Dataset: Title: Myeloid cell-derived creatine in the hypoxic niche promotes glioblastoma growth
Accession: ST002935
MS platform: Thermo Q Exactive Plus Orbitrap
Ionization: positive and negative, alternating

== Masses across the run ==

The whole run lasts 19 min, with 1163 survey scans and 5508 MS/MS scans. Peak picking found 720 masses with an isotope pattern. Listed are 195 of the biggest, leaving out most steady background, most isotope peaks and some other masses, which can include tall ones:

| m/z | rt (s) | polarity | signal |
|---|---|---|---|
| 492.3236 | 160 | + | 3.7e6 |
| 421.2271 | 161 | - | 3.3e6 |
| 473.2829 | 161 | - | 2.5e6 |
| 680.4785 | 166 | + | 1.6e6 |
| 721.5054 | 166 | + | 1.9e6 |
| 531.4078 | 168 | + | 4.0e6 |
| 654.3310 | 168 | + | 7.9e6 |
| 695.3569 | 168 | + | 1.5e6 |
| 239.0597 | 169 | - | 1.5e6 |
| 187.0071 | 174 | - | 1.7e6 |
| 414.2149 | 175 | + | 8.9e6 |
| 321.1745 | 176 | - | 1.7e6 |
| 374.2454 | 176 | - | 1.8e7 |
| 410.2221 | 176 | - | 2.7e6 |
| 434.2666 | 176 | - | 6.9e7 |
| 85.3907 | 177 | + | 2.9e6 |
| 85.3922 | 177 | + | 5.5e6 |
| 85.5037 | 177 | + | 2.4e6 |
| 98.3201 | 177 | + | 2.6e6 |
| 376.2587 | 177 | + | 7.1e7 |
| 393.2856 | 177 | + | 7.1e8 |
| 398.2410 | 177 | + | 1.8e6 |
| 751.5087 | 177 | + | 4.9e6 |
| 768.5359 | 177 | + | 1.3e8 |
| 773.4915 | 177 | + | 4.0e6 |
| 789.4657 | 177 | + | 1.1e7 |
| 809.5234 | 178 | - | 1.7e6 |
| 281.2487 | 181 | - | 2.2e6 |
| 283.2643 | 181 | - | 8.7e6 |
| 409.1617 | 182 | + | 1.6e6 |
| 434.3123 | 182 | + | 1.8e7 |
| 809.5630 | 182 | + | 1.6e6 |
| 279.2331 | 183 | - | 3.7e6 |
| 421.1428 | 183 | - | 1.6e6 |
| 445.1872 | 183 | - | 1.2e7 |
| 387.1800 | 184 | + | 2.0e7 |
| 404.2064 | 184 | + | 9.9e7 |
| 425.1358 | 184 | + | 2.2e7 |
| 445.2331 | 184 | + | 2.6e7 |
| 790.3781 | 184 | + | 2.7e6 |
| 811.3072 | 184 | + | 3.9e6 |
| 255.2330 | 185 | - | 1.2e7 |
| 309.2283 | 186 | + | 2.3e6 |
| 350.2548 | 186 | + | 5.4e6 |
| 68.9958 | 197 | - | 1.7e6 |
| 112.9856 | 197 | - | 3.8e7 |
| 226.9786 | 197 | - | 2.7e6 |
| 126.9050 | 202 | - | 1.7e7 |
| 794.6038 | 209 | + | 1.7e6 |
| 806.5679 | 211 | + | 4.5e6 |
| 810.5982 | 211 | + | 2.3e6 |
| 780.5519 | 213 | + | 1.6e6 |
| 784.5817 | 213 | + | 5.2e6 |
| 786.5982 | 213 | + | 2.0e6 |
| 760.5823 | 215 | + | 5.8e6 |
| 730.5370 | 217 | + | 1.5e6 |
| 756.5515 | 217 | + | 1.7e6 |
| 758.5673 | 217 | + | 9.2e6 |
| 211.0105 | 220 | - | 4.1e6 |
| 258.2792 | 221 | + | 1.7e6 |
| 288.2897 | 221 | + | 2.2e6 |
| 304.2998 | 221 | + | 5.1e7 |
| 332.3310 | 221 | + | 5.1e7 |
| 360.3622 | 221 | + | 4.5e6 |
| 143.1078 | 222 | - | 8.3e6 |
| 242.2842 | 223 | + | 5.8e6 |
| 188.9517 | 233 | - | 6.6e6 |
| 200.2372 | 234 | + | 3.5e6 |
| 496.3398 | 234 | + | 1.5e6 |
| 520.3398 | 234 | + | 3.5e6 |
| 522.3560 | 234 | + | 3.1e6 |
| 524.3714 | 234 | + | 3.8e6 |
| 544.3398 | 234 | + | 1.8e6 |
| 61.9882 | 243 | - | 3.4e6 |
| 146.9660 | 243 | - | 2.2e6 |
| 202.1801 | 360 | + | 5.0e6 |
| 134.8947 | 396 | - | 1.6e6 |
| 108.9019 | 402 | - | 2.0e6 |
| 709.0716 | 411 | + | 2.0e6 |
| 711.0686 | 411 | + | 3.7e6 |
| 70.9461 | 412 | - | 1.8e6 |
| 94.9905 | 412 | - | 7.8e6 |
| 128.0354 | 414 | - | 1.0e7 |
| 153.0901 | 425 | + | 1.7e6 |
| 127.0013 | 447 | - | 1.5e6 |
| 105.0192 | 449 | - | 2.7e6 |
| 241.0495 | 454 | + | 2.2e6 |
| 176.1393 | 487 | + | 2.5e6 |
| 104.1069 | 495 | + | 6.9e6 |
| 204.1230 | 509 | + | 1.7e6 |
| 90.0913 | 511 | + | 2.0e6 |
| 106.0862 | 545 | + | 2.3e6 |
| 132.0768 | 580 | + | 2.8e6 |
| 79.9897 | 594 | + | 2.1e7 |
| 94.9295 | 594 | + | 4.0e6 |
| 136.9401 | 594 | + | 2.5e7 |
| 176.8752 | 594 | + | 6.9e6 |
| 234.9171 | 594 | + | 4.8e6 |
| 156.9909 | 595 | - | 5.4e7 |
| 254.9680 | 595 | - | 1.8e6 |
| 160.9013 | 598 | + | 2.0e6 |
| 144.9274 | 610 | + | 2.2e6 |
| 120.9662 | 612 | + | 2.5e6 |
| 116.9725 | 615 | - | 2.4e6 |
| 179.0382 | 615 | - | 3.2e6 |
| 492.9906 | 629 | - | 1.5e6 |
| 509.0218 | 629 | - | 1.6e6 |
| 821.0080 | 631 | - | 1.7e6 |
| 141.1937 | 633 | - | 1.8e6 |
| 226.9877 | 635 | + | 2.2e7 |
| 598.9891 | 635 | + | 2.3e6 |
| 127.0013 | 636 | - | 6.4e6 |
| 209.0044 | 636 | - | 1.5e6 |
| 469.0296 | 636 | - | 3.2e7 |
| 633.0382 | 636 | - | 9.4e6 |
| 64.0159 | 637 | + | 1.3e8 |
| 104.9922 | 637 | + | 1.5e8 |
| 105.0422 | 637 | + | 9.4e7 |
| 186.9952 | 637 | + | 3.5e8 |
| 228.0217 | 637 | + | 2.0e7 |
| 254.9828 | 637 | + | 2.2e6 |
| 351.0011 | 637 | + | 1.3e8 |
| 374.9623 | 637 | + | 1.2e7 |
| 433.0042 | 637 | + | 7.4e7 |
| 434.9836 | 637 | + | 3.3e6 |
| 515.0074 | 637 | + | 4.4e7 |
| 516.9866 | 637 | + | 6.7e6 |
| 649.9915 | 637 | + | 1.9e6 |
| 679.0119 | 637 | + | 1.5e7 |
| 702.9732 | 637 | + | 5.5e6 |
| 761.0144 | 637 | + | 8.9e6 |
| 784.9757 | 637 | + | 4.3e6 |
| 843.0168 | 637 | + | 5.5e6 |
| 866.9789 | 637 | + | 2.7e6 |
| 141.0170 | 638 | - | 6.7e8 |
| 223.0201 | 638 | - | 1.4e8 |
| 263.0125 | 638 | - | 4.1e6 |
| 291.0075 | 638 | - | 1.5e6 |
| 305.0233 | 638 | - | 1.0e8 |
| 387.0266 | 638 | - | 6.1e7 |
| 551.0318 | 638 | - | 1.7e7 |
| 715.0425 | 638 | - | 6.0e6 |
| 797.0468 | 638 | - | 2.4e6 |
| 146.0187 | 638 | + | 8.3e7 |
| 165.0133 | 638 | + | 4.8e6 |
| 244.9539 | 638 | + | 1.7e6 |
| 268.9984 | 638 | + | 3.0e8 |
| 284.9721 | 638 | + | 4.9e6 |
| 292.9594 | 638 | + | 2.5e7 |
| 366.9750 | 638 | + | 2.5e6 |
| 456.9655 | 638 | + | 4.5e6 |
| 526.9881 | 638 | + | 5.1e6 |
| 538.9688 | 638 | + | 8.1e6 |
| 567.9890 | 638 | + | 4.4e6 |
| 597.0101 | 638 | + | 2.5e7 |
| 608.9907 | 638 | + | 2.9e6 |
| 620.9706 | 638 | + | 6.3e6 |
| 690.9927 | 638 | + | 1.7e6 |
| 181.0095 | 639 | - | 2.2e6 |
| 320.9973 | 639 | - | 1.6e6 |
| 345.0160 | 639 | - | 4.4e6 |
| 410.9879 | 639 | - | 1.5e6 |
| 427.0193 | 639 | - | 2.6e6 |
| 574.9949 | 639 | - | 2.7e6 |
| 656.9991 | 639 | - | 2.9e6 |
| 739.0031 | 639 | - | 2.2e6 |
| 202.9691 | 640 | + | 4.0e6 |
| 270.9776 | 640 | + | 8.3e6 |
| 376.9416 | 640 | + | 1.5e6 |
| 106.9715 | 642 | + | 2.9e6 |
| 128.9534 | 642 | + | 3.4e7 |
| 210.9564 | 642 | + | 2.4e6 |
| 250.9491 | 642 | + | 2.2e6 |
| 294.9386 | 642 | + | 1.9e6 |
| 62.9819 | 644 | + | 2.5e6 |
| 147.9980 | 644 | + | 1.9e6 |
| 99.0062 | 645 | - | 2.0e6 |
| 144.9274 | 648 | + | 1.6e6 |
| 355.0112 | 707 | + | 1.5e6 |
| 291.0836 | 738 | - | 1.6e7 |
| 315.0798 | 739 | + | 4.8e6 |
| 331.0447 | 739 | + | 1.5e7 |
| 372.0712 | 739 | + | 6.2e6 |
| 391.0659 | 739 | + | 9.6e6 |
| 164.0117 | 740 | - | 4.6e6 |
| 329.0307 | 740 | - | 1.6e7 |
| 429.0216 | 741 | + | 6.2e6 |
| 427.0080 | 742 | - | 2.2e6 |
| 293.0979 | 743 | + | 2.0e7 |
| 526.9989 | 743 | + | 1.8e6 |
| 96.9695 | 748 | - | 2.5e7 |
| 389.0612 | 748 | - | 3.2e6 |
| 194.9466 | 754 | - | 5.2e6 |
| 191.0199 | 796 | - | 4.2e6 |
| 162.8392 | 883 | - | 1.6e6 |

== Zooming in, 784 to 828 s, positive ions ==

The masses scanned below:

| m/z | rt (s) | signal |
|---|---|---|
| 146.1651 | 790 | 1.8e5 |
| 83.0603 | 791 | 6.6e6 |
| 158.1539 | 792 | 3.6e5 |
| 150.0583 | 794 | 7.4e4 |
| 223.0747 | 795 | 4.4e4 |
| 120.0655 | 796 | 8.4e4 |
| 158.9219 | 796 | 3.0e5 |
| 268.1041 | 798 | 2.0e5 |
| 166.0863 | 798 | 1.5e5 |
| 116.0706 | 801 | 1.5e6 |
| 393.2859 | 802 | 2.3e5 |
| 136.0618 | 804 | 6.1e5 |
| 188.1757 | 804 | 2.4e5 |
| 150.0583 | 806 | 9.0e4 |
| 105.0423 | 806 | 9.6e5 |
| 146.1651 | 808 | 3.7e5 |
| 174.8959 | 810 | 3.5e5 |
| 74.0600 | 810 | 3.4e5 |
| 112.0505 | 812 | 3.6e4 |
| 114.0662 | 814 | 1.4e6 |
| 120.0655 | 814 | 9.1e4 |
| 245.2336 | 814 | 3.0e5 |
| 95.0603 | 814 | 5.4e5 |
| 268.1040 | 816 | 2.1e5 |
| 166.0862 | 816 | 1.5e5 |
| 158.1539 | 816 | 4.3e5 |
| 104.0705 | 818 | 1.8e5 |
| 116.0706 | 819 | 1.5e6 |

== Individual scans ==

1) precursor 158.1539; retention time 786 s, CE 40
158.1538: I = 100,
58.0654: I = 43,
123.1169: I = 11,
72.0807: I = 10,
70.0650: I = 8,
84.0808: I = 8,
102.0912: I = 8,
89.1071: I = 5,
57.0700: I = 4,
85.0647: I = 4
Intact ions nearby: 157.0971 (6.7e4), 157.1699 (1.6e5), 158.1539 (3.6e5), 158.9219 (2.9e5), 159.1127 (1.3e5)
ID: C9H20NO+; most likely C9H19NO as [M+H]+. No structure assigned. Estimated probability 0.73.
Fragment ions: 158.1538 C9H20NO+ precursor | 123.1169 C9H15+ | 102.0912 C5H12NO+ | 85.0647 C5H9O+ | 84.0808 C5H10N+ | 72.0807 C4H10N+ | 70.0650 C4H8N+ | 58.0654 C3H8N+ | 57.0700 C4H9+
Structure candidates for C9H19NO [M+H]+, most likely first: 2,2,6,6-Tetramethyl-4-piperidinol, CC1(C)CC(O)CC(C)(C)N1 (44%) | something else (56%)

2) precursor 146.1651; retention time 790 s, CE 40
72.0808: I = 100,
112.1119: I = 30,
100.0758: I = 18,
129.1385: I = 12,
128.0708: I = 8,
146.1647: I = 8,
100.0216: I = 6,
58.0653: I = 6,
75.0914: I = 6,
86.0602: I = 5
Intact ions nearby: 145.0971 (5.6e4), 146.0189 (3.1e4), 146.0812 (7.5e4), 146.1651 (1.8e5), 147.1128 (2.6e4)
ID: [M+H]+, C7H19N3, NCCCCNCCCN, spermidine [level 2].
Fragment ions: 146.1647 C7H20N3+ precursor | 129.1385 C7H17N2+ | 75.0914 C3H11N2+ | 72.0808 C4H10N+ (*CCCCN) | 58.0653 C3H8N+

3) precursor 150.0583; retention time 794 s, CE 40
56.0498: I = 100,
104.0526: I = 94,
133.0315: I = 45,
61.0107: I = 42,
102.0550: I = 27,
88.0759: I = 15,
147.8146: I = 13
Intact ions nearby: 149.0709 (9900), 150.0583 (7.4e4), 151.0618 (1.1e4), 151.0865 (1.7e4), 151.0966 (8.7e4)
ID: [M+H]+, C5H11NO2S, CSCCC(N)C(=O)O, Methionine [level 2].
Fragment ions: 133.0315 C5H9O2S+ | 104.0526 C4H10NS+ | 102.0550 C4H8NO2+ | 61.0107 C2H5S+ | 56.0498 C3H6N+

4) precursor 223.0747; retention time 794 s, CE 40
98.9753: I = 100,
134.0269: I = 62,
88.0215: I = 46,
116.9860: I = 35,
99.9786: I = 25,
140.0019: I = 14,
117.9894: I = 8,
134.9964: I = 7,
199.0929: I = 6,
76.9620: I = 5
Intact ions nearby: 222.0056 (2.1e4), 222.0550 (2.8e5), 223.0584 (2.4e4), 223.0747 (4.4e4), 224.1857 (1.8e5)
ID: C7H14N2O4S, seen as [M+H]+; assigned to Cystathionine, NC(CCSCC(N)C(=O)O)C(=O)O. Estimated probability 0.97.
Fragment ions: 140.0019 C2H6NO4S+ | 134.0269 C4H8NO2S+ | 98.9753 H3O4S+ | 88.0215 C3H6NS+
Structure candidates for C7H14N2O4S [M+H]+, most likely first: Cystathionine, NC(CCSCC(N)C(=O)O)C(=O)O (97%) | something else (3%)

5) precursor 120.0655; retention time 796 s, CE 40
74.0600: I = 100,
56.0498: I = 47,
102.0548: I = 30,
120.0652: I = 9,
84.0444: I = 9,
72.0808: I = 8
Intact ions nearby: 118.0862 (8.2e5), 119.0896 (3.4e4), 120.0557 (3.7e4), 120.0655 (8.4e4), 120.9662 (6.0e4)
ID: C4H10NO3+; most likely C4H9NO3 as [M+H]+. No structure assigned. Estimated probability 1.00. Likely class: Carboxylic acids and derivatives.
Fragment ions: 120.0652 C4H10NO3+ precursor | 102.0548 C4H8NO2+ | 84.0444 C4H6NO+ | 74.0600 C3H8NO+ | 56.0498 C3H6N+
Structure candidates for C4H9NO3 [M+H]+, most likely first: threonine, CC(O)C(N)C(=O)O (16%) | something else (84%)

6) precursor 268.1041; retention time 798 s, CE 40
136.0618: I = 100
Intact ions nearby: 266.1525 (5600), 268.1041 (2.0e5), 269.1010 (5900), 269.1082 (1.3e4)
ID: Ion formula probably C10H14N5O4+. Estimated probability 0.89.
Fragment ions: 136.0618 C5H6N5+
Structure candidates for C10H13N5O4 [M+H]+, most likely first: 2-(hydroxymethyl)-5-(2-imino-1H-purin-9-yl)oxolane-3,4-diol, N=c1nc2c(c[nH]1)ncn2C1OC(CO)C(O)C1O (25%) | Adenosine, Nc1ncnc2c1ncn2C1OC(CO)C(O)C1O (7%) | Nc1nncc2c1ncn2C1OC(CO)C(O)C1O (4%) | 2-(6-aminopurin-9-yl)oxane-3,4,5-triol, Nc1ncnc2c1ncn2C1OCC(O)C(O)C1O (4%) | something else (60%)

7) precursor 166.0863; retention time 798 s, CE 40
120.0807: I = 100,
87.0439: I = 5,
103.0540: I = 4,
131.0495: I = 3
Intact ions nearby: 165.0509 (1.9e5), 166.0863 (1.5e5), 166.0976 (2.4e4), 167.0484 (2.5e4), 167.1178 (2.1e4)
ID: C9H11NO2, seen as [M+H]+; assigned to Phenylalanine, NC(Cc1ccccc1)C(=O)O. Estimated probability 0.93.
Fragment ions: 120.0807 C8H10N+ phenylalanine immonium | 103.0540 C8H7+ | 87.0439 C4H7O2+
Structure candidates for C9H11NO2 [M+H]+, most likely first: Phenylalanine, NC(Cc1ccccc1)C(=O)O (93%) | something else (7%)

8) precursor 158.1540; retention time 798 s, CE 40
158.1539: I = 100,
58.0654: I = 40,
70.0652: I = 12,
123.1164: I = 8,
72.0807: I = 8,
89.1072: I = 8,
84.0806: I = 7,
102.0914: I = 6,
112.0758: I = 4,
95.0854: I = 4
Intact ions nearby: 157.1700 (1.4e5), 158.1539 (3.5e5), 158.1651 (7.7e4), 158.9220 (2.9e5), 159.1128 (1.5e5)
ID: C9H20NO+; most likely C9H19NO as [M+H]+. No structure assigned. Estimated probability 0.74.
Fragment ions: 158.1539 C9H20NO+ precursor | 123.1164 C9H15+ | 102.0914 C5H12NO+ | 95.0854 C7H11+ | 84.0806 C5H10N+ | 72.0807 C4H10N+ | 70.0652 C4H8N+ | 58.0654 C3H8N+
Structure candidates for C9H19NO [M+H]+, most likely first: 2,2,6,6-Tetramethyl-4-piperidinol, CC1(C)CC(O)CC(C)(C)N1 (44%) | something else (56%)

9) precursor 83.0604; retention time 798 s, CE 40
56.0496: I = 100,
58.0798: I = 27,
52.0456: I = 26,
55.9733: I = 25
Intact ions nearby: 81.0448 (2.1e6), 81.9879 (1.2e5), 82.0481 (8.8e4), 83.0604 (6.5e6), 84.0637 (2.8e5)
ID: C4H7N2+; most likely C4H6N2 as [M+H]+. No structure assigned. Estimated probability 0.91.
Fragment ions: 56.0496 C3H6N+
Structure candidates for C4H6N2 [M+H]+, most likely first: Fomepizole, Cc1cn[nH]c1 (37%) | 1-Methylimidazole, Cn1ccnc1 (8%) | 4-methylimidazole, Cc1cnc[nH]1 (3%) | something else (52%)

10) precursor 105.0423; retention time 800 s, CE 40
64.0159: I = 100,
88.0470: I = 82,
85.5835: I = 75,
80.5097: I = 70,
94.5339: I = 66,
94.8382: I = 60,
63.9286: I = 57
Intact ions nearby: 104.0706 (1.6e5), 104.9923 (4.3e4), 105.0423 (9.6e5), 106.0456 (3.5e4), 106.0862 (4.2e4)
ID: Ion formula probably C4H6N2Na+. Much of the strong signal is not assigned to this ion.

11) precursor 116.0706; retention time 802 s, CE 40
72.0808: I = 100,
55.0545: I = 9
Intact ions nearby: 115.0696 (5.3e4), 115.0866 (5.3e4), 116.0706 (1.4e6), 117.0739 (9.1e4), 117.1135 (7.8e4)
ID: The ion is C5H10NO2+. Estimated probability 1.00.
Fragment ions: 72.0808 C4H10N+ | 55.0545 C4H7+

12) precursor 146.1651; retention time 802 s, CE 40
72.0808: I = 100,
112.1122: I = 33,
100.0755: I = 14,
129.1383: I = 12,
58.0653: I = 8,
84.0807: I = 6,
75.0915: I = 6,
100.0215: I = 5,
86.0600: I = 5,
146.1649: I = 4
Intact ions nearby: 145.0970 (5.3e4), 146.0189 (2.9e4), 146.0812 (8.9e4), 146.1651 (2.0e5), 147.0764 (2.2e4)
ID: [M+H]+ of spermidine (C7H19N3); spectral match. C(CN)CCNCCCN.
Fragment ions: 146.1649 C7H20N3+ precursor | 129.1383 C7H17N2+ | 75.0915 C3H11N2+ | 72.0808 C4H10N+ (*CCCCN) | 58.0653 C3H8N+

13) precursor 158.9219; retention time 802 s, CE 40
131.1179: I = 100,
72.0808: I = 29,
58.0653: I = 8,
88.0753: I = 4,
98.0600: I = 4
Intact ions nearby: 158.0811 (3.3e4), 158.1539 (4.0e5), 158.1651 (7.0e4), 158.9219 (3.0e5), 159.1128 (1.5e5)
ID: Not annotated.

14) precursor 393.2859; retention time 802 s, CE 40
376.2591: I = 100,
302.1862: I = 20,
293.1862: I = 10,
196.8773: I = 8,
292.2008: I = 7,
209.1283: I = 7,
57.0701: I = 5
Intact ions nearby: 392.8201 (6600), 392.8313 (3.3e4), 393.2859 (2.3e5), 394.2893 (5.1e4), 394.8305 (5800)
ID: Tentatively CC(C)(C)C(=O)Nc1cc(NC(=O)C(C)(C)C)cc(NC(=O)C(C)(C)C)c1 (C21H33N3O3, [M+NH4]+). Estimated probability 0.60.
Fragment ions: 376.2591 C21H34N3O3+ | 293.1862 C16H25N2O3+ | 292.2008 C16H26N3O2+ | 209.1283 C11H17N2O2+ | 57.0701 C4H9+
Structure candidates for C21H33N3O3 [M+NH4]+, most likely first: CC(C)(C)C(=O)Nc1cc(NC(=O)C(C)(C)C)cc(NC(=O)C(C)(C)C)c1 (60%) | something else (40%)

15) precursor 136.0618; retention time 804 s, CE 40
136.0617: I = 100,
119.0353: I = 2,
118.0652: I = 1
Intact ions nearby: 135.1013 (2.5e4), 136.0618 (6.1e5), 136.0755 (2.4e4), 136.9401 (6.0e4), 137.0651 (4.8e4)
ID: The ion is C5H6N5+. This scan alone may not settle the call. Estimated probability 0.98.
Fragment ions: 136.0617 C5H6N5+ precursor | 119.0353 C5H3N4+

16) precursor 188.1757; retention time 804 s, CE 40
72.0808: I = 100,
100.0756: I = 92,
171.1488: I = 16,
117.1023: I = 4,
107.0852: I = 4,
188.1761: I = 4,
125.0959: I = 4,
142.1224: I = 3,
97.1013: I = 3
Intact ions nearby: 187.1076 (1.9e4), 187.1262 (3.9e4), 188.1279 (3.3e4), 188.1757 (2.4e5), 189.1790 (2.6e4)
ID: Likely N8-Acetylspermidine, CC(=O)NCCCCNCCCN or a close isomer (C9H21N3O, [M+H]+). Estimated probability 0.70.
Fragment ions: 188.1761 C9H22N3O+ precursor | 171.1488 C9H19N2O+ | 117.1023 C5H13N2O+ | 100.0756 C5H10NO+ | 72.0808 C4H10N+

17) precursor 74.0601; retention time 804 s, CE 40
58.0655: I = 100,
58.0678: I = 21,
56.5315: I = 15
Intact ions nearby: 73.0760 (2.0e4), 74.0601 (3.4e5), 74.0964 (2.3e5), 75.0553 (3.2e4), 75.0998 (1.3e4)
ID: The ion is C3H8NO+.

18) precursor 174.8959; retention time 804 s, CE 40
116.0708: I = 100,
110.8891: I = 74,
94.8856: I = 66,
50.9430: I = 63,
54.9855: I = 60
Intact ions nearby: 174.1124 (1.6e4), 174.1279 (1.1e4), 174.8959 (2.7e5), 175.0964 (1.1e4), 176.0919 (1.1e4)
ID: Likely inorganic or metal-containing ion. Estimated probability 0.65.

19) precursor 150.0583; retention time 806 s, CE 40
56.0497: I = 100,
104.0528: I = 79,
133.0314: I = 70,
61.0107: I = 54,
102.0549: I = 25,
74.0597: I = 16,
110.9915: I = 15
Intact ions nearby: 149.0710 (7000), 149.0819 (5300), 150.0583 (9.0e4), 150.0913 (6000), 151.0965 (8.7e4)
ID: C5H11NO2S, seen as [M+H]+. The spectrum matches Methionine, C(N)(CCSC)C(=O)O (MSI level 2).
Fragment ions: 133.0314 C5H9O2S+ | 104.0528 C4H10NS+ | 102.0549 C4H8NO2+ | 74.0597 C3H8NO+ | 61.0107 C2H5S+ | 56.0497 C3H6N+

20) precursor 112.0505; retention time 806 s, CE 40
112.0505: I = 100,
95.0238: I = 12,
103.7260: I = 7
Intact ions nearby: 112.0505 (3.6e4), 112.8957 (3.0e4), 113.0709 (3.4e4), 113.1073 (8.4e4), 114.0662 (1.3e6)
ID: C4H6N3O+; most likely C4H5N3O as [M+H]+. No structure assigned. This scan alone may not settle the call. Estimated probability 0.84.
Fragment ions: 112.0505 C4H6N3O+ precursor | 95.0238 C4H3N2O+
Structure candidates for C4H5N3O [M+H]+, most likely first: Cytosine, N=c1ccnc(O)[nH]1 (27%) | something else (73%)

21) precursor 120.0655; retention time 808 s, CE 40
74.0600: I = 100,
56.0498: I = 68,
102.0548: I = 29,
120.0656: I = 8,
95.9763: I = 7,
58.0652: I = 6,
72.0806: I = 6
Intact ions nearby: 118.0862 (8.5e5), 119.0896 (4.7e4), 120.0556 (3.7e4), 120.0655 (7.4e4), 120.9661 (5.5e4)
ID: C4H10NO3+; most likely C4H9NO3 as [M+H]+. No structure assigned. Estimated probability 1.00. Likely class: Carboxylic acids and derivatives.
Fragment ions: 120.0656 C4H10NO3+ precursor | 102.0548 C4H8NO2+ | 74.0600 C3H8NO+ | 58.0652 C3H8N+ | 56.0498 C3H6N+
Structure candidates for C4H9NO3 [M+H]+, most likely first: threonine, CC(O)C(N)C(=O)O (16%) | something else (84%)

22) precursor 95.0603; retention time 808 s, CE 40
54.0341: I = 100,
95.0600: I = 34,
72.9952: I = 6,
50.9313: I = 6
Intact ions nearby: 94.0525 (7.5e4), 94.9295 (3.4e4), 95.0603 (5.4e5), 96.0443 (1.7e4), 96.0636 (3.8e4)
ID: The ion is C5H7N2+. Estimated probability 0.99.
Fragment ions: 95.0600 C5H7N2+ precursor | 54.0341 C3H4N+

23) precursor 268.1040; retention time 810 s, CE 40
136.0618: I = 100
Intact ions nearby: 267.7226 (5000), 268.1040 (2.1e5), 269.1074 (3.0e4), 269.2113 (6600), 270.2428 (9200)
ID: C10H14N5O4+; most likely C10H13N5O4 as [M+H]+. No structure assigned. This scan alone may not settle the call. Estimated probability 0.73.
Fragment ions: 136.0618 C5H6N5+
Structure candidates for C10H13N5O4 [M+H]+, most likely first: Adenosine, Nc1ncnc2c1ncn2C1OC(CO)C(O)C1O (32%) | 2-(hydroxymethyl)-5-(2-imino-1H-purin-9-yl)oxolane-3,4-diol, N=c1nc2c(c[nH]1)ncn2C1OC(CO)C(O)C1O (4%) | something else (64%)

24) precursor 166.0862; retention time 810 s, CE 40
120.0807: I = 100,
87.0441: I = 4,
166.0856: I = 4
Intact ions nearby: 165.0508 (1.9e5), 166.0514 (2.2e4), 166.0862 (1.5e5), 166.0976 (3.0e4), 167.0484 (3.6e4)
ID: C9H11NO2, seen as [M+H]+; assigned to Phenylalanine, NC(Cc1ccccc1)C(=O)O. Estimated probability 0.93.
Fragment ions: 166.0856 C9H12NO2+ precursor | 120.0807 C8H10N+ phenylalanine immonium | 87.0441 C4H7O2+
Structure candidates for C9H11NO2 [M+H]+, most likely first: Phenylalanine, NC(Cc1ccccc1)C(=O)O (93%) | something else (7%)

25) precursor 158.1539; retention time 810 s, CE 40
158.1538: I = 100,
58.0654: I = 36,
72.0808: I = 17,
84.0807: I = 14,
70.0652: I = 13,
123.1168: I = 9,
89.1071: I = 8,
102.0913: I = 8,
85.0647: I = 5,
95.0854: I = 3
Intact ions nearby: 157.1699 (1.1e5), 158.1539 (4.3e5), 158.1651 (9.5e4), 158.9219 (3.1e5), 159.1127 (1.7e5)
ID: C9H20NO+; most likely C9H19NO as [M+H]+. No structure assigned. Estimated probability 0.74.
Fragment ions: 158.1538 C9H20NO+ precursor | 123.1168 C9H15+ | 102.0913 C5H12NO+ | 95.0854 C7H11+ | 85.0647 C5H9O+ | 84.0807 C5H10N+ | 72.0808 C4H10N+ | 70.0652 C4H8N+ | 58.0654 C3H8N+
Structure candidates for C9H19NO [M+H]+, most likely first: 2,2,6,6-Tetramethyl-4-piperidinol, CC1(C)CC(O)CC(C)(C)N1 (44%) | something else (56%)

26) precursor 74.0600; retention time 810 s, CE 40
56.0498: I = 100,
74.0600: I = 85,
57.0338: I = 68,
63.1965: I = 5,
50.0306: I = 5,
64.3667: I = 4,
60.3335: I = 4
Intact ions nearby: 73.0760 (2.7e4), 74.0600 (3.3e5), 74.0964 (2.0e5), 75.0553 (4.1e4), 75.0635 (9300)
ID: C3H8NO+; most likely C3H7NO as [M+H]+. No structure assigned. Estimated probability 0.74.
Fragment ions: 74.0600 C3H8NO+ precursor | 57.0338 C3H5O+ | 56.0498 C3H6N+
Structure candidates for C3H7NO [M+H]+, most likely first: 2-aminoprop-2-en-1-ol, C=C(N)CO (8%) | N-Methylacetamide, CNC(C)=O (6%) | Propanamide, CCC(N)=O (5%) | Aminoacetone, CC(=O)CN (5%) | something else (76%)

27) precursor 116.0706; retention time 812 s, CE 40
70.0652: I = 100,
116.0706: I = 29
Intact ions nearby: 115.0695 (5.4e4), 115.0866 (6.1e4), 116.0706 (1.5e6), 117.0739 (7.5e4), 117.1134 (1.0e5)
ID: C5H9NO2, seen as [M+H]+; assigned to Proline, O=C(O)C1CCCN1. Estimated probability 0.90. Likely class: Carboxylic acids and derivatives. This scan alone may not settle the call.
Fragment ions: 116.0706 C5H10NO2+ precursor | 70.0652 C4H8N+ pyrrolinium (proline/pyrrolidine immonium)
Structure candidates for C5H9NO2 [M+H]+, most likely first: Proline, O=C(O)C1CCCN1 (90%) | something else (10%)

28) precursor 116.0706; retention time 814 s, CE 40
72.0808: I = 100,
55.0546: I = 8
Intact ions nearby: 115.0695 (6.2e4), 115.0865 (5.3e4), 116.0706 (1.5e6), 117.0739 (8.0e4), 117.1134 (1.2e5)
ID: The ion is C5H10NO2+. Estimated probability 1.00.
Fragment ions: 72.0808 C4H10N+ | 55.0546 C4H7+

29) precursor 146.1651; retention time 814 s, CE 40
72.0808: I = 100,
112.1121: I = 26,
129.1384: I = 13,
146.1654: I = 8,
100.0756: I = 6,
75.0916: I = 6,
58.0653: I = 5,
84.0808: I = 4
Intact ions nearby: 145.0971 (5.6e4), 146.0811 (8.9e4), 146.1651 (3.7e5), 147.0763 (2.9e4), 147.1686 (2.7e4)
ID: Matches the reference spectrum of spermidine. Formula C7H19N3, ion [M+H]+, structure NCCCCNCCCN.
Fragment ions: 146.1654 C7H20N3+ precursor | 129.1384 C7H17N2+ | 75.0916 C3H11N2+ | 72.0808 C4H10N+ (*CCCCN) | 58.0653 C3H8N+

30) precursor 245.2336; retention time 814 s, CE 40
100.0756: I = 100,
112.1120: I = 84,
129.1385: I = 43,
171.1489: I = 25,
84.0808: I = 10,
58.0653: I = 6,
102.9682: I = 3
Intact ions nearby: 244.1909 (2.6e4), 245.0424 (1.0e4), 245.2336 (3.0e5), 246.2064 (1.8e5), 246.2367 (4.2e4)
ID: [M+H]+ of N1-acetylspermine (C12H28N4O); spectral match. CC(=O)NCCCNCCCCNCCCN.
Fragment ions: 171.1489 C9H19N2O+ (*CCCCNCCCNC(C)=O) | 129.1385 C7H17N2+ (*CCCCNCCCN) | 112.1120 C7H14N+ | 100.0756 C5H10NO+ (*CCCNC(C)=O) | 84.0808 C5H10N+ | 58.0653 C3H8N+

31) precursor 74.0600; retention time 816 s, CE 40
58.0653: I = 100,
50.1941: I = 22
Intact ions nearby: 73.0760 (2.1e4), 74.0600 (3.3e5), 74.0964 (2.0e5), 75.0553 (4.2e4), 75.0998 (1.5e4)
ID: The ion is C3H8NO+. This scan alone may not settle the call.

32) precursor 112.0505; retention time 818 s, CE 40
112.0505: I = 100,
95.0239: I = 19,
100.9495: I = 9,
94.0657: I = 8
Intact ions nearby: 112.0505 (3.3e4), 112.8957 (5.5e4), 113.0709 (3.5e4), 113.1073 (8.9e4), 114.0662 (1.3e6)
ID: C4H6N3O+; most likely C4H5N3O as [M+H]+. No structure assigned. Estimated probability 0.90.
Fragment ions: 112.0505 C4H6N3O+ precursor | 95.0239 C4H3N2O+
Structure candidates for C4H5N3O [M+H]+, most likely first: Cytosine, N=c1ccnc(O)[nH]1 (30%) | something else (70%)

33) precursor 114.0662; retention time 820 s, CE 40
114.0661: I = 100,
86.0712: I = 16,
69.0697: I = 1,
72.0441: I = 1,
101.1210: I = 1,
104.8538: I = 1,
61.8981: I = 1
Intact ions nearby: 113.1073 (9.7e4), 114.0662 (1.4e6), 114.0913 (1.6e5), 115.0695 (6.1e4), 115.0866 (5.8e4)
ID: [M+H]+ of C4H7N3O; a weak lead is Creatinine, CN1CC(=O)NC1=N or something close to it. Estimated probability 0.52.
Fragment ions: 114.0661 C4H8N3O+ precursor | 86.0712 C3H8N3+ | 72.0441 C3H6NO+
Structure candidates, most likely first: Creatinine, CN1CC(=O)NC1=N as [M+H]+ (36%) | Creatine, CN(CC(=O)O)C(=N)N as [M+H-H2O]+ (7%) | something else (57%)

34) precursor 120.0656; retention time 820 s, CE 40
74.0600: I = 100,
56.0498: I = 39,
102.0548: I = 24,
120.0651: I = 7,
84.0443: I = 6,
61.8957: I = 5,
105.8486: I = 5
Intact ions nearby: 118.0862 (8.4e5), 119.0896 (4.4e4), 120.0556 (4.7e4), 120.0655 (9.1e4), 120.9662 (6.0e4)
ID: C4H10NO3+; most likely C4H9NO3 as [M+H]+. No structure assigned. Estimated probability 1.00.
Fragment ions: 120.0651 C4H10NO3+ precursor | 102.0548 C4H8NO2+ | 84.0443 C4H6NO+ | 74.0600 C3H8NO+ | 56.0498 C3H6N+
Structure candidates for C4H9NO3 [M+H]+, most likely first: threonine, CC(O)C(N)C(=O)O (16%) | something else (84%)

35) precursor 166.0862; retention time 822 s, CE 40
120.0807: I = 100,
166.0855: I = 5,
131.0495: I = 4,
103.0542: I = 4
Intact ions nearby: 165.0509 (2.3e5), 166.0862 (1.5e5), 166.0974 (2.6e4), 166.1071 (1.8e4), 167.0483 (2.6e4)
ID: C9H11NO2, seen as [M+H]+; assigned to Phenylalanine, NC(Cc1ccccc1)C(=O)O. Estimated probability 0.94.
Fragment ions: 166.0855 C9H12NO2+ precursor | 131.0495 C9H7O+ | 120.0807 C8H10N+ phenylalanine immonium
Structure candidates for C9H11NO2 [M+H]+, most likely first: Phenylalanine, NC(Cc1ccccc1)C(=O)O (94%) | something else (6%)

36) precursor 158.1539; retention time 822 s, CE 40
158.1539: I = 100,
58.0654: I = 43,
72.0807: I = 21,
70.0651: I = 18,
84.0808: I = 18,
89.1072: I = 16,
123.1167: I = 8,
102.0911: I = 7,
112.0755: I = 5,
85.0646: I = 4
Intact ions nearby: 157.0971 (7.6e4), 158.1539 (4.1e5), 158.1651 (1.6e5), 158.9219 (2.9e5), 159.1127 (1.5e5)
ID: C9H20NO+; most likely C9H19NO as [M+H]+. No structure assigned. Estimated probability 0.74.
Fragment ions: 158.1539 C9H20NO+ precursor | 123.1167 C9H15+ | 102.0911 C5H12NO+ | 85.0646 C5H9O+ | 84.0808 C5H10N+ | 72.0807 C4H10N+ | 70.0651 C4H8N+ | 58.0654 C3H8N+
Structure candidates for C9H19NO [M+H]+, most likely first: 2,2,6,6-Tetramethyl-4-piperidinol, CC1(C)CC(O)CC(C)(C)N1 (44%) | something else (56%)

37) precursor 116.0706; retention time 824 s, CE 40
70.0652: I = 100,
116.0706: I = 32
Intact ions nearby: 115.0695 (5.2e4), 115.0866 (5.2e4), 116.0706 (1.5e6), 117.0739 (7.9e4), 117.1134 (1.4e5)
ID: C5H9NO2, seen as [M+H]+; assigned to Proline, O=C(O)C1CCCN1. This scan alone may not settle the call. Estimated probability 0.90.
Fragment ions: 116.0706 C5H10NO2+ precursor | 70.0652 C4H8N+ pyrrolinium (proline/pyrrolidine immonium)
Structure candidates for C5H9NO2 [M+H]+, most likely first: Proline, O=C(O)C1CCCN1 (90%) | something else (10%)

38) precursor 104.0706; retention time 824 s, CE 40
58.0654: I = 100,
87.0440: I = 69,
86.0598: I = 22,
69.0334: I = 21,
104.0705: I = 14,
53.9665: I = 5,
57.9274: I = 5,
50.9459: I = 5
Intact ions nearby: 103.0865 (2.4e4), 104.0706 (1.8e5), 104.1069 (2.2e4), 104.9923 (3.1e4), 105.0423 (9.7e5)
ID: The ion is C4H10NO2+. Estimated probability 1.00.
Fragment ions: 104.0705 C4H10NO2+ precursor | 87.0440 C4H7O2+ | 86.0598 C4H8NO+ | 69.0334 C4H5O+ | 58.0654 C3H8N+

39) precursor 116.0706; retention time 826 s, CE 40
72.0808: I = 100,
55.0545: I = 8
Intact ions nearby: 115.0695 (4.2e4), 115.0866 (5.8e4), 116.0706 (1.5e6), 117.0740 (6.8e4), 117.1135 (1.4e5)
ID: The ion is C5H10NO2+. Estimated probability 1.00.
Fragment ions: 72.0808 C4H10N+ | 55.0545 C4H7+

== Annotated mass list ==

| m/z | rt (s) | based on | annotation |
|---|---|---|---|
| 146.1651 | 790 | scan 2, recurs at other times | putatively spermidine, C7H19N3 [M+H]+ (perhaps background, or a peak's tail) |
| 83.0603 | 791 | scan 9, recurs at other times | probably C4H6N2 [M+H]+ (perhaps background, or a peak's tail) |
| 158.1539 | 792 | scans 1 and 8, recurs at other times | probably C9H19NO [M+H]+ (perhaps background, or a peak's tail) |
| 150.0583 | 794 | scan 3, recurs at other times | putatively Methionine, C5H11NO2S [M+H]+ (perhaps background, or a peak's tail) |
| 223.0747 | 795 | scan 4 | Cystathionine, C7H14N2O4S [M+H]+ |
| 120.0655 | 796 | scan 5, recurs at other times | probably C4H9NO3 [M+H]+ (perhaps background, or a peak's tail) |
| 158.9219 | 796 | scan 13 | unknown |
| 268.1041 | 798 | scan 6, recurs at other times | tentatively C10H14N5O4+ (perhaps background, or a peak's tail) |
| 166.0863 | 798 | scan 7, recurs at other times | Phenylalanine, C9H11NO2 [M+H]+ (perhaps background, or a peak's tail) |
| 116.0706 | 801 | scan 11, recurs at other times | C5H10NO2+ (perhaps background, or a peak's tail) |
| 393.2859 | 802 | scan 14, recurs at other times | tentatively CC(C)(C)C(=O)Nc1cc(NC(=O)C(C)(C)C)cc(NC(=O)C(C)(C)C)c1, C21H33N3O3 [M+NH4]+, usually a lab contaminant (perhaps background, or a peak's tail) |
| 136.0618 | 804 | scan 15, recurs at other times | probably C5H6N5+ (perhaps background, or a peak's tail) |
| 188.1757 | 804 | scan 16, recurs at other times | likely N8-Acetylspermidine or an isomer, C9H21N3O [M+H]+ (perhaps background, or a peak's tail) |
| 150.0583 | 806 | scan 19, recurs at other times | putatively Methionine, C5H11NO2S [M+H]+ (perhaps background, or a peak's tail) |
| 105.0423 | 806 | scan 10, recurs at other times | tentatively C4H6N2Na+ (the spectrum may be mixed) (perhaps background, or a peak's tail) |
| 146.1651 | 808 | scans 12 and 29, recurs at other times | putatively spermidine, C7H19N3 [M+H]+ (perhaps background, or a peak's tail) |
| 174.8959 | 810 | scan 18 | probably an inorganic or metal-containing ion |
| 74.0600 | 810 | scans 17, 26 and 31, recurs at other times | probably C3H7NO [M+H]+ (perhaps background, or a peak's tail) |
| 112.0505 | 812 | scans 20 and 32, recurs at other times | probably C4H5N3O [M+H]+ (perhaps background, or a peak's tail) |
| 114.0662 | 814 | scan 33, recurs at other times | tentatively Creatinine or an isomer, C4H7N3O [M+H]+ (perhaps background, or a peak's tail) |
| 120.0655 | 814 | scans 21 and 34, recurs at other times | probably C4H9NO3 [M+H]+ (perhaps background, or a peak's tail) |
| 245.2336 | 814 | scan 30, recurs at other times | putatively N1-acetylspermine, C12H28N4O [M+H]+ (perhaps background, or a peak's tail) |
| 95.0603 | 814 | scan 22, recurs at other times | C5H7N2+ (perhaps background, or a peak's tail) |
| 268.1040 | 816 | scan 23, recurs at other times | probably C10H13N5O4 [M+H]+ (perhaps background, or a peak's tail) |
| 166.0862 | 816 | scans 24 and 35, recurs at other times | Phenylalanine, C9H11NO2 [M+H]+ (perhaps background, or a peak's tail) |
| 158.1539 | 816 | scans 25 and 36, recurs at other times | probably C9H19NO [M+H]+ (perhaps background, or a peak's tail) |
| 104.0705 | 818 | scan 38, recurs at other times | C4H10NO2+ (perhaps background, or a peak's tail) |
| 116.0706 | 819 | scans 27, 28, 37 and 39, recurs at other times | likely Proline, C5H9NO2 [M+H]+ (perhaps background, or a peak's tail) |